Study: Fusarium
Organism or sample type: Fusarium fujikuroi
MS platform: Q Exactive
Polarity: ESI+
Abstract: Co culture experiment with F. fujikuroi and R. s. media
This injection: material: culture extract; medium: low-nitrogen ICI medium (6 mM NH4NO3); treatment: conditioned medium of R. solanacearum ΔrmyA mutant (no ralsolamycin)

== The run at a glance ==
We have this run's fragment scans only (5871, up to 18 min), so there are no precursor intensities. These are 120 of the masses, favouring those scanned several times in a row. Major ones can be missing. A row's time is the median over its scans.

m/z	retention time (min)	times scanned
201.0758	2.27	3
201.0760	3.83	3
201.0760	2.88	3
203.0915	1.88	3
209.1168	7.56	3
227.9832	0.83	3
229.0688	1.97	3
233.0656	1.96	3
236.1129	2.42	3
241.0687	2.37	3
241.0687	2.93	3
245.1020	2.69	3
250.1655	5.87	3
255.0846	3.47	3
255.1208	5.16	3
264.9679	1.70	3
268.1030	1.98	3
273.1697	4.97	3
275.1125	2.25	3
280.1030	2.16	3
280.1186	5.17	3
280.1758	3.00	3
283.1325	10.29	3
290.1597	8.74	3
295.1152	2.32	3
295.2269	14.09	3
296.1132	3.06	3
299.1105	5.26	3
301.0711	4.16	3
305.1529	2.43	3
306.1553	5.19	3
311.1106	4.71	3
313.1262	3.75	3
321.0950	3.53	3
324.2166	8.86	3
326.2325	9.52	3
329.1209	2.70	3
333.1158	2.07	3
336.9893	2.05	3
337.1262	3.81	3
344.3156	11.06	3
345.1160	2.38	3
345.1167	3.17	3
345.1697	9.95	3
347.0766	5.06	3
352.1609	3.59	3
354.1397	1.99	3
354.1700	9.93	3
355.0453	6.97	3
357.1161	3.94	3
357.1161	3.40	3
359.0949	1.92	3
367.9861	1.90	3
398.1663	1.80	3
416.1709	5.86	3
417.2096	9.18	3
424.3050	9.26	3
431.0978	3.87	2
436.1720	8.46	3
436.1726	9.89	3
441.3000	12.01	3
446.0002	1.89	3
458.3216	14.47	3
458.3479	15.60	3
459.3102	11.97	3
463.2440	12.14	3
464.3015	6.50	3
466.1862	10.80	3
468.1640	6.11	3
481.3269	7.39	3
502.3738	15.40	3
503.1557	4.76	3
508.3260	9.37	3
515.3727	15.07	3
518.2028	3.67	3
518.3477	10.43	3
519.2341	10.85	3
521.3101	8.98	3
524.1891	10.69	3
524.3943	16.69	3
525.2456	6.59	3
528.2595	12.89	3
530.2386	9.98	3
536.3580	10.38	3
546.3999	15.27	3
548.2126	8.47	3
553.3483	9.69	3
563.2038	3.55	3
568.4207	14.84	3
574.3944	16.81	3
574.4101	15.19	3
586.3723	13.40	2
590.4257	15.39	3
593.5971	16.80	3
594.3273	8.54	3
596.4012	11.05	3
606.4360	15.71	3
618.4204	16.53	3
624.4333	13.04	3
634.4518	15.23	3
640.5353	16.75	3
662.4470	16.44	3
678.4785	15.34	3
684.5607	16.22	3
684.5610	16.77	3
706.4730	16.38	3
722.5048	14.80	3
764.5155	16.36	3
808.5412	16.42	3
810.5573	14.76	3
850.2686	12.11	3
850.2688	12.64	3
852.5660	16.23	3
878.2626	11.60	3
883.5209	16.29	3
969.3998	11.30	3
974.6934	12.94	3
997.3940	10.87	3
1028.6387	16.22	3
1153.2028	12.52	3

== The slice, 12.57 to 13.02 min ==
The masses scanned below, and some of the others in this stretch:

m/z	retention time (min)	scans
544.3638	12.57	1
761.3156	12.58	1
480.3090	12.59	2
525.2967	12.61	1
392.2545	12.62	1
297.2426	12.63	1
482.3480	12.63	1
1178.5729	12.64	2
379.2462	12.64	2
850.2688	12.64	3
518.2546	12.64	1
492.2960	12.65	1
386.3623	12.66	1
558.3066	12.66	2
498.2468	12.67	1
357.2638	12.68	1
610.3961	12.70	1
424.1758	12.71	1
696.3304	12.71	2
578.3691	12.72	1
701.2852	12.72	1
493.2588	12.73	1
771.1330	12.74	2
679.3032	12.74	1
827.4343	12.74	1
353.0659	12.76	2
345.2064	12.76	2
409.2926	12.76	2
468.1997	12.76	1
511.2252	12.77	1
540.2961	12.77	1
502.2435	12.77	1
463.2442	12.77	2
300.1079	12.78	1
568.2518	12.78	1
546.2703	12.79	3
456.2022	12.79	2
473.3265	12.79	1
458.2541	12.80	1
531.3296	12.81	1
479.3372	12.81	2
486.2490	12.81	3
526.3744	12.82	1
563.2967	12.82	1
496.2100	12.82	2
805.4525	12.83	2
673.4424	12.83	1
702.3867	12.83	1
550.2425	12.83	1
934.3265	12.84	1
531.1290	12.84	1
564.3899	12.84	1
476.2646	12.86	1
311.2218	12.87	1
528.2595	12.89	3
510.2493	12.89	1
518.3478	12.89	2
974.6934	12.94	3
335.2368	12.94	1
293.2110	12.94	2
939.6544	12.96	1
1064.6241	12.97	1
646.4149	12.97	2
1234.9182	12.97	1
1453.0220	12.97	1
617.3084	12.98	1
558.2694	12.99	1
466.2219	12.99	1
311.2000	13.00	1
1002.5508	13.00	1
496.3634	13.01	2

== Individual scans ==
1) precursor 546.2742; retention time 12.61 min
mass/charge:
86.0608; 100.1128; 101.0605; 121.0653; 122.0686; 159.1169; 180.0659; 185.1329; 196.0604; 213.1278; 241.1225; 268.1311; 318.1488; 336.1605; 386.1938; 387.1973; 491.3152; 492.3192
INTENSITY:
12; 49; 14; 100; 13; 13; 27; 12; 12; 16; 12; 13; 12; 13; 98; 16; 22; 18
By mass alone: 159.1169 C12H15+, 121.0653 C8H9O+, 101.0605 C5H9O2+, 100.1128 C6H14N+, 86.0608 C4H8NO+. Formula: undetermined. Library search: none.

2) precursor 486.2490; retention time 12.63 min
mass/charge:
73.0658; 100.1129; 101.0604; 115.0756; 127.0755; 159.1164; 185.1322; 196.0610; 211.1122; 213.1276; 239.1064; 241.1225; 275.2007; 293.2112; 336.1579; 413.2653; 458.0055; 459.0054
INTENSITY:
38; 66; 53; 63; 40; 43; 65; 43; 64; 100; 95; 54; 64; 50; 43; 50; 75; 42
Likely formula C27H35NO7 ([M+H]+, ion C27H36NO7+). This scan alone may not settle the call. Estimated probability 0.73.
Annotated peaks:
- 73.0658 C4H9O+
- 100.1129 C6H14N+
- 101.0604 C5H9O2+
- 115.0756 C6H11O2+
- 127.0755 C7H11O2+
- 185.1322 C14H17+
- 196.0610 C9H10NO4+
- 211.1122 C15H15O+
- 213.1276 C15H17O+
- 241.1225 C16H17O2+
- 275.2007 C18H27O2+
- 293.2112 C18H29O3+
- 336.1579 C18H24O6+•

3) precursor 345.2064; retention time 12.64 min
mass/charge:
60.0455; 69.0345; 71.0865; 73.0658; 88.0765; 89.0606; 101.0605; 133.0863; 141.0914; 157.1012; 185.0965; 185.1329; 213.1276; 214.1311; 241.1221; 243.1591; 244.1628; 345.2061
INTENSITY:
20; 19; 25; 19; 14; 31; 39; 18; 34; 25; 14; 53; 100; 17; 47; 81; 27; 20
Ion formula C21H29O4+; adduct and structure open. Estimated probability 0.92.
Annotated peaks:
- 69.0345 C4H5O+
- 71.0865 C5H11+
- 73.0658 C4H9O+
- 101.0605 C5H9O2+
- 141.0914 C8H13O2+
- 157.1012 C12H13+
- 185.0965 C13H13O+
- 185.1329 C14H17+
- 213.1276 C15H17O+
- 241.1221 C16H17O2+
- 243.1591 C13H23O4+
- 345.2061 precursor

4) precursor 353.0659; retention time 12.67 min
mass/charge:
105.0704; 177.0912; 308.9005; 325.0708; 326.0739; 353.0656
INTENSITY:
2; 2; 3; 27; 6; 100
By mass alone: 105.0704 C8H9+. Tentative formulas, best first: C19H13O7+, score 0.54. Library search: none.

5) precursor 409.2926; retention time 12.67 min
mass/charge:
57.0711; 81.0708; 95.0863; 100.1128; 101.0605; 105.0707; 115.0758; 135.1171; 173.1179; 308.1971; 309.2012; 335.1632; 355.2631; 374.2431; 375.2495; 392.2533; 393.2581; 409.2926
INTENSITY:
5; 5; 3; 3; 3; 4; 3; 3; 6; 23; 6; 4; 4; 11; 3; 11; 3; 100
Mass differences fit 3 H2O to 355.2631. By mass alone: 173.1179 C9H17O3+, 135.1171 C10H15+, 115.0758 C6H11O2+, 105.0707 C8H9+, 101.0605 C5H9O2+, 100.1128 C6H14N+, 95.0863 C7H11+, 81.0708 C6H9+. Formula: undetermined. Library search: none.

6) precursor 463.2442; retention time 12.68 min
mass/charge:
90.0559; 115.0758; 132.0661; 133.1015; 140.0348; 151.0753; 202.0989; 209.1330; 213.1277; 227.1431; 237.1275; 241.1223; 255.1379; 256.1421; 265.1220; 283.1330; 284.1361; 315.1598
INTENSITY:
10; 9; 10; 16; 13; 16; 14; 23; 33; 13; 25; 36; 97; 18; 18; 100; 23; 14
Best ion formula, uncertain: C24H35N2O7+. Estimated probability 0.56.
Annotated peaks:
- 90.0559 C3H8NO2+
- 115.0758 C6H11O2+
- 132.0661 C5H10NO3+
- 133.1015 C10H13+
- 140.0348 C6H6NO3+
- 151.0753 C9H11O2+
- 202.0989 C13H14O2+•
- 209.1330 C16H17+
- 213.1277 C15H17O+
- 227.1431 C16H19O+
- 237.1275 C17H17O+
- 241.1223 C16H17O2+
- 255.1379 C17H19O2+
- 283.1330 C18H19O3+
- 315.1598 C19H23O4+

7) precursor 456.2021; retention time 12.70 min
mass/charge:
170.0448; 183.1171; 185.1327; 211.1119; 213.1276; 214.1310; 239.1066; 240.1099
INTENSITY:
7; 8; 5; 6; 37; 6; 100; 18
Best ion formula, uncertain: C25H30NO7+. Estimated probability 0.53.
Annotated peaks:
- 170.0448 C7H8NO4+
- 183.1171 C14H15+
- 185.1327 C14H17+
- 211.1119 C15H15O+
- 213.1276 C15H17O+
- 239.1066 C16H15O2+

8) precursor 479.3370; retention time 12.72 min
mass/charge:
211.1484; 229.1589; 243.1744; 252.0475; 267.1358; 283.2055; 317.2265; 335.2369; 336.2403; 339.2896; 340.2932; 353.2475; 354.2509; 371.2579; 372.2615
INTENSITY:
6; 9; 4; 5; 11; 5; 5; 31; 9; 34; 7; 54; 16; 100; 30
Likely formula C28H46O6 ([M+H]+, ion C28H47O6+). Much of the strong signal is not assigned to this ion.

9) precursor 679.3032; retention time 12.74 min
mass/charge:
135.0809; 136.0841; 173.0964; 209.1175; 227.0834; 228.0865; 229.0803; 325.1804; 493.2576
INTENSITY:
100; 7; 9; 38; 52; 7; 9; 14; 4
Likely formula C39H47ClO8 ([M+H]+, ion C39H48ClO8+). Estimated probability 0.92. Class: Benzene and substituted derivatives.
Candidates for C39H47ClO8 [M+H]+, with the chance of each:
- 0.22 CC(C)(c1ccc(OCC(O)CO)cc1)c1ccc(OCC(O)COc2ccc(C(C)(C)c3ccc(OCC(O)CCl)cc3)cc2)cc1 (in silico)
- 0.78 something else
Annotated peaks:
- 135.0809 C9H11O+
- 173.0964 C12H13O+
- 209.1175 C12H17O3+
- 227.0834 C12H16ClO2+

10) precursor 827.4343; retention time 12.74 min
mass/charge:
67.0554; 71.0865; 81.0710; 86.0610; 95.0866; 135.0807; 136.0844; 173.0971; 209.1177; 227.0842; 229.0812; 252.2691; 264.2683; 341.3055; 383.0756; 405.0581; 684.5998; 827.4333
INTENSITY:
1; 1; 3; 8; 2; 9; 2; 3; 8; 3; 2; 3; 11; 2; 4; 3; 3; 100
By mass alone: 95.0866 C7H11+, 86.0610 C4H8NO+, 71.0865 C5H11+. Formula: undetermined. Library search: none.

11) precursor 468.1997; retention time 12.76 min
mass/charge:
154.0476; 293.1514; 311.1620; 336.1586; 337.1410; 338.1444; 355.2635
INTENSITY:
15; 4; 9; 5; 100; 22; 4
Likely formula C24H31NO7 ([M+Na]+, ion C24H31NNaO7+). Estimated probability 0.87.
Annotated peaks:
- 154.0476 C5H9NNaO3+
- 293.1514 C18H22NaO2+
- 311.1620 C18H24NaO3+
- 336.1586 C19H23NNaO3+
- 337.1410 C19H22NaO4+

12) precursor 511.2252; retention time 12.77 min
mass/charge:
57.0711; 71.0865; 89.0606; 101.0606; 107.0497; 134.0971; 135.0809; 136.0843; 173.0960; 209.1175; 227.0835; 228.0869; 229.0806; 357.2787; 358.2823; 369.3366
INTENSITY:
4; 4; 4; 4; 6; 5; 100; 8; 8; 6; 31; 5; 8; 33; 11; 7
Likely formula C30H35ClO5 ([M+H]+, ion C30H36ClO5+). Estimated probability 0.73.
Annotated peaks:
- 71.0865 C5H11+
- 101.0606 C5H9O2+
- 107.0497 C7H7O+
- 135.0809 C9H11O+
- 173.0960 C12H13O+
- 209.1175 C12H17O3+
- 227.0835 C12H16ClO2+

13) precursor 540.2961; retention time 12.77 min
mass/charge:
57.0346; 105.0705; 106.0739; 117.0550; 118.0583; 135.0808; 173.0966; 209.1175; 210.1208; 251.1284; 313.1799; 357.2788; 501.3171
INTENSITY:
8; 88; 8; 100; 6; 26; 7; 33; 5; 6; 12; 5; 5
Best ion formula, uncertain: C31H42NO7+. Estimated probability 0.59.
Annotated peaks:
- 57.0346 C3H5O+
- 105.0705 C8H9+
- 117.0550 C5H9O3+
- 135.0808 C9H11O+
- 173.0966 C12H13O+
- 209.1175 C12H17O3+
- 251.1284 C14H19O4+
- 313.1799 C20H25O3+
- 357.2788 C24H37O2+

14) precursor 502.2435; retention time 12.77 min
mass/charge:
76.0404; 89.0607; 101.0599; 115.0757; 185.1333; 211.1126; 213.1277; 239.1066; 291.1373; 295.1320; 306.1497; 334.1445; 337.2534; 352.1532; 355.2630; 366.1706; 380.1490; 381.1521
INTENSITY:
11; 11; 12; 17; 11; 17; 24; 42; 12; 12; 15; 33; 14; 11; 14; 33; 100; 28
By mass alone: 115.0757 C6H11O2+, 101.0599 C5H9O2+, 89.0607 C4H9O2+. Formula: undetermined. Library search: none.

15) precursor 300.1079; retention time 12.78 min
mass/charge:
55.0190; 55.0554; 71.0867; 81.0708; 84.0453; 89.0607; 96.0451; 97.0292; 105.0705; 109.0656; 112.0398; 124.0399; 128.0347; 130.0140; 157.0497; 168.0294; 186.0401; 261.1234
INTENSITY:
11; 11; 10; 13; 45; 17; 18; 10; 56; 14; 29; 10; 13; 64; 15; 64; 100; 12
Best ion formula, uncertain: C13H18NO7+. Estimated probability 0.65.
Annotated peaks:
- 55.0190 C3H3O+
- 55.0554 C4H7+
- 71.0867 C5H11+
- 81.0708 C6H9+
- 84.0453 C4H6NO+
- 89.0607 C4H9O2+
- 96.0451 C5H6NO+
- 97.0292 C5H5O2+
- 105.0705 C8H9+
- 109.0656 C7H9O+
- 112.0398 C5H6NO2+
- 124.0399 C6H6NO2+
- 128.0347 C5H6NO3+
- 130.0140 C4H4NO4+
- 157.0497 C7H9O4+
- 168.0294 C7H6NO4+
- 186.0401 C7H8NO5+

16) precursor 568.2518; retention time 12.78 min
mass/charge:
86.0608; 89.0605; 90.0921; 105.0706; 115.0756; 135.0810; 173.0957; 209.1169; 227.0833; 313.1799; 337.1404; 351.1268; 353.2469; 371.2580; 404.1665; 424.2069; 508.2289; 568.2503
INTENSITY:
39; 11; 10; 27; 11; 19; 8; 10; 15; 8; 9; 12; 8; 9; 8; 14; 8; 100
By mass alone: 135.0810 C9H11O+, 105.0706 C8H9+, 90.0921 C4H12NO+, 89.0605 C4H9O2+, 86.0608 C4H8NO+. Formula: undetermined. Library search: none.

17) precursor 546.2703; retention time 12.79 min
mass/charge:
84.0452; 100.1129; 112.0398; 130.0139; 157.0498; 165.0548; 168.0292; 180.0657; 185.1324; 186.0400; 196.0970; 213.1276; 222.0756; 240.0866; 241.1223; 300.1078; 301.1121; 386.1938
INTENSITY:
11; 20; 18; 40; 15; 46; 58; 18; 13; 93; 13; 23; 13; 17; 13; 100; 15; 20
Best ion formula, uncertain: C29H40NO9+. This scan alone may not settle the call. Estimated probability 0.74.
Annotated peaks:
- 84.0452 C4H6NO+
- 100.1129 C6H14N+
- 112.0398 C5H6NO2+
- 130.0139 C4H4NO4+
- 157.0498 C7H9O4+
- 165.0548 C9H9O3+
- 168.0292 C7H6NO4+
- 180.0657 C9H10NO3+
- 185.1324 C14H17+
- 186.0400 C7H8NO5+
- 196.0970 C10H14NO3+
- 213.1276 C15H17O+
- 240.0866 C11H14NO5+
- 241.1223 C16H17O2+
- 300.1078 C13H18NO7+
- 386.1938 C19H30O8+•

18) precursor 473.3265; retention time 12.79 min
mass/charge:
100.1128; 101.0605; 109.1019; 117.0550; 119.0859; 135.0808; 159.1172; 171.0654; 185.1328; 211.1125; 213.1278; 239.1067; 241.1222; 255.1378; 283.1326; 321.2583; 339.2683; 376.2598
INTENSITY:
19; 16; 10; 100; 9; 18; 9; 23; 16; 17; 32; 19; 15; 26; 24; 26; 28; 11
Best ion formula, uncertain: C29H45O5+. The call may need more than this one scan. Estimated probability 0.64.
Annotated peaks:
- 101.0605 C5H9O2+
- 109.1019 C8H13+
- 117.0550 C5H9O3+
- 119.0859 C9H11+
- 135.0808 C9H11O+
- 159.1172 C12H15+
- 171.0654 C8H11O4+
- 185.1328 C14H17+
- 211.1125 C15H15O+
- 213.1278 C15H17O+
- 239.1067 C16H15O2+
- 241.1222 C16H17O2+
- 255.1378 C17H19O2+
- 321.2583 C24H33+
- 339.2683 C24H35O+

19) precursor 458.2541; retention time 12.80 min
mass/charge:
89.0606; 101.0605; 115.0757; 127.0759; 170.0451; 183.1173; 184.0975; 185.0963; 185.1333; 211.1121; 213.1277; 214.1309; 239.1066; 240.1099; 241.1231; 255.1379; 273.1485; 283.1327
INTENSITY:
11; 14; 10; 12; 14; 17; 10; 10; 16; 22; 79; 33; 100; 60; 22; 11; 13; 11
Best ion formula, uncertain: C26H36NO6+. Estimated probability 0.65.
Annotated peaks:
- 101.0605 C5H9O2+
- 115.0757 C6H11O2+
- 127.0759 C7H11O2+
- 170.0451 C7H8NO4+
- 183.1173 C14H15+
- 184.0975 C9H14NO3+
- 185.0963 C13H13O+
- 185.1333 C14H17+
- 211.1121 C15H15O+
- 213.1277 C15H17O+
- 239.1066 C16H15O2+
- 241.1231 C16H17O2+
- 255.1379 C17H19O2+
- 273.1485 C17H21O3+
- 283.1327 C18H19O3+

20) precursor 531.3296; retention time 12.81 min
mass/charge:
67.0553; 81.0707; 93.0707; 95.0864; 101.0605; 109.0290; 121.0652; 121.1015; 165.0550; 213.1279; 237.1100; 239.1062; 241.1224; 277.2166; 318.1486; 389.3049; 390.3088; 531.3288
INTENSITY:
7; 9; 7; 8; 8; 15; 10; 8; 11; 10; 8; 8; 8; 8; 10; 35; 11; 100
Likely formula C29H48O7 ([M+Na]+, ion C29H48NaO7+). Estimated probability 0.75.
Annotated peaks:
- 67.0553 C5H7+
- 81.0707 C6H9+
- 93.0707 C7H9+
- 95.0864 C7H11+
- 101.0605 C5H9O2+
- 109.0290 C6H5O2+
- 121.0652 C8H9O+
- 121.1015 C9H13+
- 165.0550 C9H9O3+
- 213.1279 C15H17O+
- 237.1100 C11H18NaO4+
- 239.1062 C14H16NaO2+
- 241.1224 C16H17O2+
- 277.2166 C18H29O2+
- 531.3288 precursor

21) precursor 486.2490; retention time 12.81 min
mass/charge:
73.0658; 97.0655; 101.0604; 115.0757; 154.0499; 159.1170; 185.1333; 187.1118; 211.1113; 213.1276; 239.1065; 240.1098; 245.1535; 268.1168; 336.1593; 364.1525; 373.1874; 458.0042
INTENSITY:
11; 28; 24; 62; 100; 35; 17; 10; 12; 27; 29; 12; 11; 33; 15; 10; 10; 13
Likely formula C27H35NO7 ([M+H]+, ion C27H36NO7+). Estimated probability 0.77.
Annotated peaks:
- 73.0658 C4H9O+
- 97.0655 C6H9O+
- 101.0604 C5H9O2+
- 115.0757 C6H11O2+
- 154.0499 C7H8NO3+
- 159.1170 C12H15+
- 185.1333 C14H17+
- 187.1118 C13H15O+
- 213.1276 C15H17O+
- 239.1065 C16H15O2+
- 245.1535 C16H21O2+
- 336.1593 C21H22NO3+
- 364.1525 C19H24O7+•

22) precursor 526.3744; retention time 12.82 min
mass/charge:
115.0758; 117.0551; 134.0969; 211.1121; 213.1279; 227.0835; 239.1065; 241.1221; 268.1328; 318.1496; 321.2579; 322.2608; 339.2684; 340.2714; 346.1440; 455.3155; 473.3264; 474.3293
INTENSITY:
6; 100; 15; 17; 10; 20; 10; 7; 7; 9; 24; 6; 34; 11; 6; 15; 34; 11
Elutes with scan 20, and together they fit one molecule, C29H48O7, as [M+Na]+ there and [M+NH4]+ here. That would make the ion C29H52NO7+.
Annotated peaks:
- 115.0758 C6H11O2+
- 117.0551 C5H9O3+
- 211.1121 C15H15O+
- 213.1279 C15H17O+
- 239.1065 C16H15O2+
- 241.1221 C16H17O2+
- 455.3155 C29H43O4+
- 473.3264 C29H45O5+ loss of 2 H2O + NH3

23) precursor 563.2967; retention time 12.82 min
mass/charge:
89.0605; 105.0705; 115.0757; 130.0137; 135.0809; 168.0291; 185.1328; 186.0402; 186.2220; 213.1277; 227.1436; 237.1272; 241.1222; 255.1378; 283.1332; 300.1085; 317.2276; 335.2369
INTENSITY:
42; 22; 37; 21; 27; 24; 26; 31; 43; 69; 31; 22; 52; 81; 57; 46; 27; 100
By mass alone: 135.0809 C9H11O+, 115.0757 C6H11O2+, 105.0705 C8H9+, 89.0605 C4H9O2+. Tentative formulas, best first: C29H43N2O9+, score 0.33. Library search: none.

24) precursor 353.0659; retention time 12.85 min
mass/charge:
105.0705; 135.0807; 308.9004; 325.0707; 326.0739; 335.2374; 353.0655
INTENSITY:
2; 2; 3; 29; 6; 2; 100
By mass alone: 105.0705 C8H9+. Tentative formulas, best first: C19H13O7+, score 0.60. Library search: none.

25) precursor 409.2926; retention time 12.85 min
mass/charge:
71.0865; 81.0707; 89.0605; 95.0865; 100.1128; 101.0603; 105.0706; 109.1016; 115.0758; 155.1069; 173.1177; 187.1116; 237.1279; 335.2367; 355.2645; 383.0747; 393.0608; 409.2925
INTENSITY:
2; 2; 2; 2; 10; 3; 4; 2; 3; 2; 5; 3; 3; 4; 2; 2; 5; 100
By mass alone: 115.0758 C6H11O2+, 109.1016 C8H13+, 105.0706 C8H9+, 101.0603 C5H9O2+, 100.1128 C6H14N+, 95.0865 C7H11+, 89.0605 C4H9O2+, 81.0707 C6H9+, 71.0865 C5H11+. Formula: undetermined. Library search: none.

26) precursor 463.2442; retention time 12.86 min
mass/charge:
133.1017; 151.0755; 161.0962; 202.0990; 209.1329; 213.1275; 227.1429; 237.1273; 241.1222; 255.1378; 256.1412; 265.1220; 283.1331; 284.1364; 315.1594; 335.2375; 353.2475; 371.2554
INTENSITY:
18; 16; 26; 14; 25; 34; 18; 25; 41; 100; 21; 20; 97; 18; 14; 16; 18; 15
Best ion formula, uncertain: C24H35N2O7+. Estimated probability 0.56.
Annotated peaks:
- 133.1017 C10H13+
- 151.0755 C9H11O2+
- 161.0962 C11H13O+
- 202.0990 C13H14O2+•
- 209.1329 C16H17+
- 213.1275 C15H17O+
- 227.1429 C16H19O+
- 237.1273 C17H17O+
- 241.1222 C16H17O2+
- 255.1378 C17H19O2+
- 283.1331 C18H19O3+
- 315.1594 C19H23O4+

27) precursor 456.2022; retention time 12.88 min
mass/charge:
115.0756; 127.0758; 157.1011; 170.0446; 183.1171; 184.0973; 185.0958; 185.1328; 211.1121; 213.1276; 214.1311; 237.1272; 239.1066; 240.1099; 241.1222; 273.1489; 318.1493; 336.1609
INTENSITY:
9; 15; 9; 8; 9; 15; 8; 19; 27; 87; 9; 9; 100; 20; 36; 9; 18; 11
Best ion formula, uncertain: C25H30NO7+. This ion alone may not settle the call. Estimated probability 0.66.
Annotated peaks:
- 115.0756 C6H11O2+
- 127.0758 C7H11O2+
- 157.1011 C12H13+
- 170.0446 C7H8NO4+
- 183.1171 C14H15+
- 184.0973 C9H14NO3+
- 185.1328 C14H17+
- 211.1121 C15H15O+
- 213.1276 C15H17O+
- 237.1272 C17H17O+
- 239.1066 C16H15O2+
- 241.1222 C16H17O2+
- 273.1489 C17H21O3+
- 318.1493 C21H20NO2+
- 336.1609 C21H22NO3+

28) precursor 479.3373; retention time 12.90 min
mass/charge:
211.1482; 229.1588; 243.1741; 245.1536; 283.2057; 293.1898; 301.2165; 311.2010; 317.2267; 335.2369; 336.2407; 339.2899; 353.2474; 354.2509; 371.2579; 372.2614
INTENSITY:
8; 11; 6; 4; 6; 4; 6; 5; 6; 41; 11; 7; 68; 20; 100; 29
Likely formula C28H46O6 ([M+H]+, ion C28H47O6+). Much of the strong signal is not assigned to this ion.

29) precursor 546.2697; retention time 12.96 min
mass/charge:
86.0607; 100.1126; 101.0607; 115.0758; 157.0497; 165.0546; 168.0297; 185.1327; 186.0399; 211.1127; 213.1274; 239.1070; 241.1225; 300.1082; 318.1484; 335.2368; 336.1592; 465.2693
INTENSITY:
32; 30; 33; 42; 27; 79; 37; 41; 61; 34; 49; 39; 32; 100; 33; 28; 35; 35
Likely formula C29H39NO9 ([M+H]+, ion C29H40NO9+). This scan alone may not settle the call. Estimated probability 0.74.
Annotated peaks:
- 86.0607 C4H8NO+
- 100.1126 C6H14N+
- 101.0607 C5H9O2+
- 115.0758 C6H11O2+
- 157.0497 C7H9O4+
- 165.0546 C9H9O3+
- 168.0297 C7H6NO4+
- 185.1327 C14H17+
- 186.0399 C7H8NO5+
- 211.1127 C15H15O+
- 213.1274 C15H17O+
- 239.1070 C16H15O2+
- 241.1225 C16H17O2+
- 300.1082 C13H18NO7+
- 318.1484 C18H22O5+•
- 335.2368 C24H31O+
- 336.1592 C21H22NO3+

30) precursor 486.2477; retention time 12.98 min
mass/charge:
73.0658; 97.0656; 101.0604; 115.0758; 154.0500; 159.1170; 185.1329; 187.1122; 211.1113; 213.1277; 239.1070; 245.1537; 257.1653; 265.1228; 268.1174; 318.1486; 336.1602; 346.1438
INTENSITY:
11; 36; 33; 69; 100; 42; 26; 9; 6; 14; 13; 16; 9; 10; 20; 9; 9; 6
Likely formula C27H35NO7 ([M+H]+, ion C27H36NO7+). Estimated probability 0.76.
Annotated peaks:
- 73.0658 C4H9O+
- 97.0656 C6H9O+
- 101.0604 C5H9O2+
- 115.0758 C6H11O2+
- 154.0500 C7H8NO3+
- 159.1170 C12H15+
- 185.1329 C14H17+
- 187.1122 C13H15O+
- 213.1277 C15H17O+
- 239.1070 C16H15O2+
- 245.1537 C16H21O2+
- 265.1228 C18H17O2+
- 336.1602 C21H22NO3+

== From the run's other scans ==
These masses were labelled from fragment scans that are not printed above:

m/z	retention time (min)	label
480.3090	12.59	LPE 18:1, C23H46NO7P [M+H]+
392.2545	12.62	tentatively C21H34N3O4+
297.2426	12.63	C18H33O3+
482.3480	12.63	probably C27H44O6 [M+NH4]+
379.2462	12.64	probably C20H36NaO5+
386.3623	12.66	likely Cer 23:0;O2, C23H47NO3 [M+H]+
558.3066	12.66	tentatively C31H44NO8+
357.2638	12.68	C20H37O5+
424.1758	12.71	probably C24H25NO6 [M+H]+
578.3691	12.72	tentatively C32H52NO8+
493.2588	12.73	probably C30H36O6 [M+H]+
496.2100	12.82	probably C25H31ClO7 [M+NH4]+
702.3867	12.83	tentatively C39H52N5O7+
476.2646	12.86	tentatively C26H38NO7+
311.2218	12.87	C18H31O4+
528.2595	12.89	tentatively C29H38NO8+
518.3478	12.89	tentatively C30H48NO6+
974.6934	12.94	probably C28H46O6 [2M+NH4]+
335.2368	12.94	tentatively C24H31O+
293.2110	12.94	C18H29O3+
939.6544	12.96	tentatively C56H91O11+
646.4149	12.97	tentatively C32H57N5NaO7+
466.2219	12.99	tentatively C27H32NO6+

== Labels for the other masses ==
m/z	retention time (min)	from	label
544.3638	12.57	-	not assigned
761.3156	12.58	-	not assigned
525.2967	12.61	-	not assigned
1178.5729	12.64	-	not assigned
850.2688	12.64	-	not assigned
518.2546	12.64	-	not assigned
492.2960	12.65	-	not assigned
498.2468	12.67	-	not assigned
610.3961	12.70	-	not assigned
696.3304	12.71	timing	probably [M+NH4]+ of the molecule that gives 679.3032 (C39H47ClO8)
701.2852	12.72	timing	probably [M+Na]+ of the molecule that gives 679.3032 (C39H47ClO8)
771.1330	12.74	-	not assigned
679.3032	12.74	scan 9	probably C39H47ClO8 [M+H]+
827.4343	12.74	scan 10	not assigned
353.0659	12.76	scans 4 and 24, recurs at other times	not assigned (perhaps background, or a peak's tail)
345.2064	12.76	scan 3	C21H29O4+
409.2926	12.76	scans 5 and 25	not assigned
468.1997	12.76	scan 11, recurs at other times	probably C24H31NO7 [M+Na]+ (perhaps background, or a peak's tail)
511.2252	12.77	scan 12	probably C30H35ClO5 [M+H]+
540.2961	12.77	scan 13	tentatively C31H42NO7+
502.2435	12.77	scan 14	not assigned
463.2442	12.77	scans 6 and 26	tentatively C24H35N2O7+
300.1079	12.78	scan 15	tentatively C13H18NO7+
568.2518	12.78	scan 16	not assigned
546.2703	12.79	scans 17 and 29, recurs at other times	probably C29H39NO9 [M+H]+ (perhaps background, or a peak's tail)
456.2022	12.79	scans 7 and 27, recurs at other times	tentatively C25H30NO7+ (perhaps background, or a peak's tail)
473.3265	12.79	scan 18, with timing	probably [M+H-2H2O]+ of the molecule that gives 526.3744 (C29H48O7)
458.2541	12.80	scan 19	tentatively C26H36NO6+
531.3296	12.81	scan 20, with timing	probably [M+Na]+ of the molecule that gives 526.3744 (C29H48O7)
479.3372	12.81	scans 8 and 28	probably C28H46O6 [M+H]+ (the spectrum may be mixed)
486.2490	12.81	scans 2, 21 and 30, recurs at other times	probably C27H35NO7 [M+H]+ (perhaps background, or a peak's tail)
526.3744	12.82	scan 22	probably C29H48O7 [M+NH4]+
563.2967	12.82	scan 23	not assigned
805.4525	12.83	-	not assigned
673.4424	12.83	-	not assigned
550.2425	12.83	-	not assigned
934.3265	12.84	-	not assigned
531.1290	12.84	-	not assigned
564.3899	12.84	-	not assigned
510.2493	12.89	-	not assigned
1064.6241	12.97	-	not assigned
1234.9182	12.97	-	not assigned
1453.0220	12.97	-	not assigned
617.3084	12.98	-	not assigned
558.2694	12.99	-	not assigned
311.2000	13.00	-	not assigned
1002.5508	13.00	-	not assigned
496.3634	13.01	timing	probably [M+NH4]+ of the molecule that gives 974.6934 (C28H46O6)

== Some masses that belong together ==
- At 12.74 min, 3 masses probably come from one molecule, C39H47ClO8: 679.3032 [M+H]+, 701.2852 [M+Na]+ and 696.3304 [M+NH4]+.
- At 12.82 min, 3 masses probably come from one molecule, C29H48O7: 526.3744 [M+NH4]+, 531.3296 [M+Na]+ and 473.3265 [M+H-2H2O]+.
- At 12.94 min, 2 masses probably come from one molecule, C28H46O6: 974.6934 [2M+NH4]+ and 496.3634 [M+NH4]+.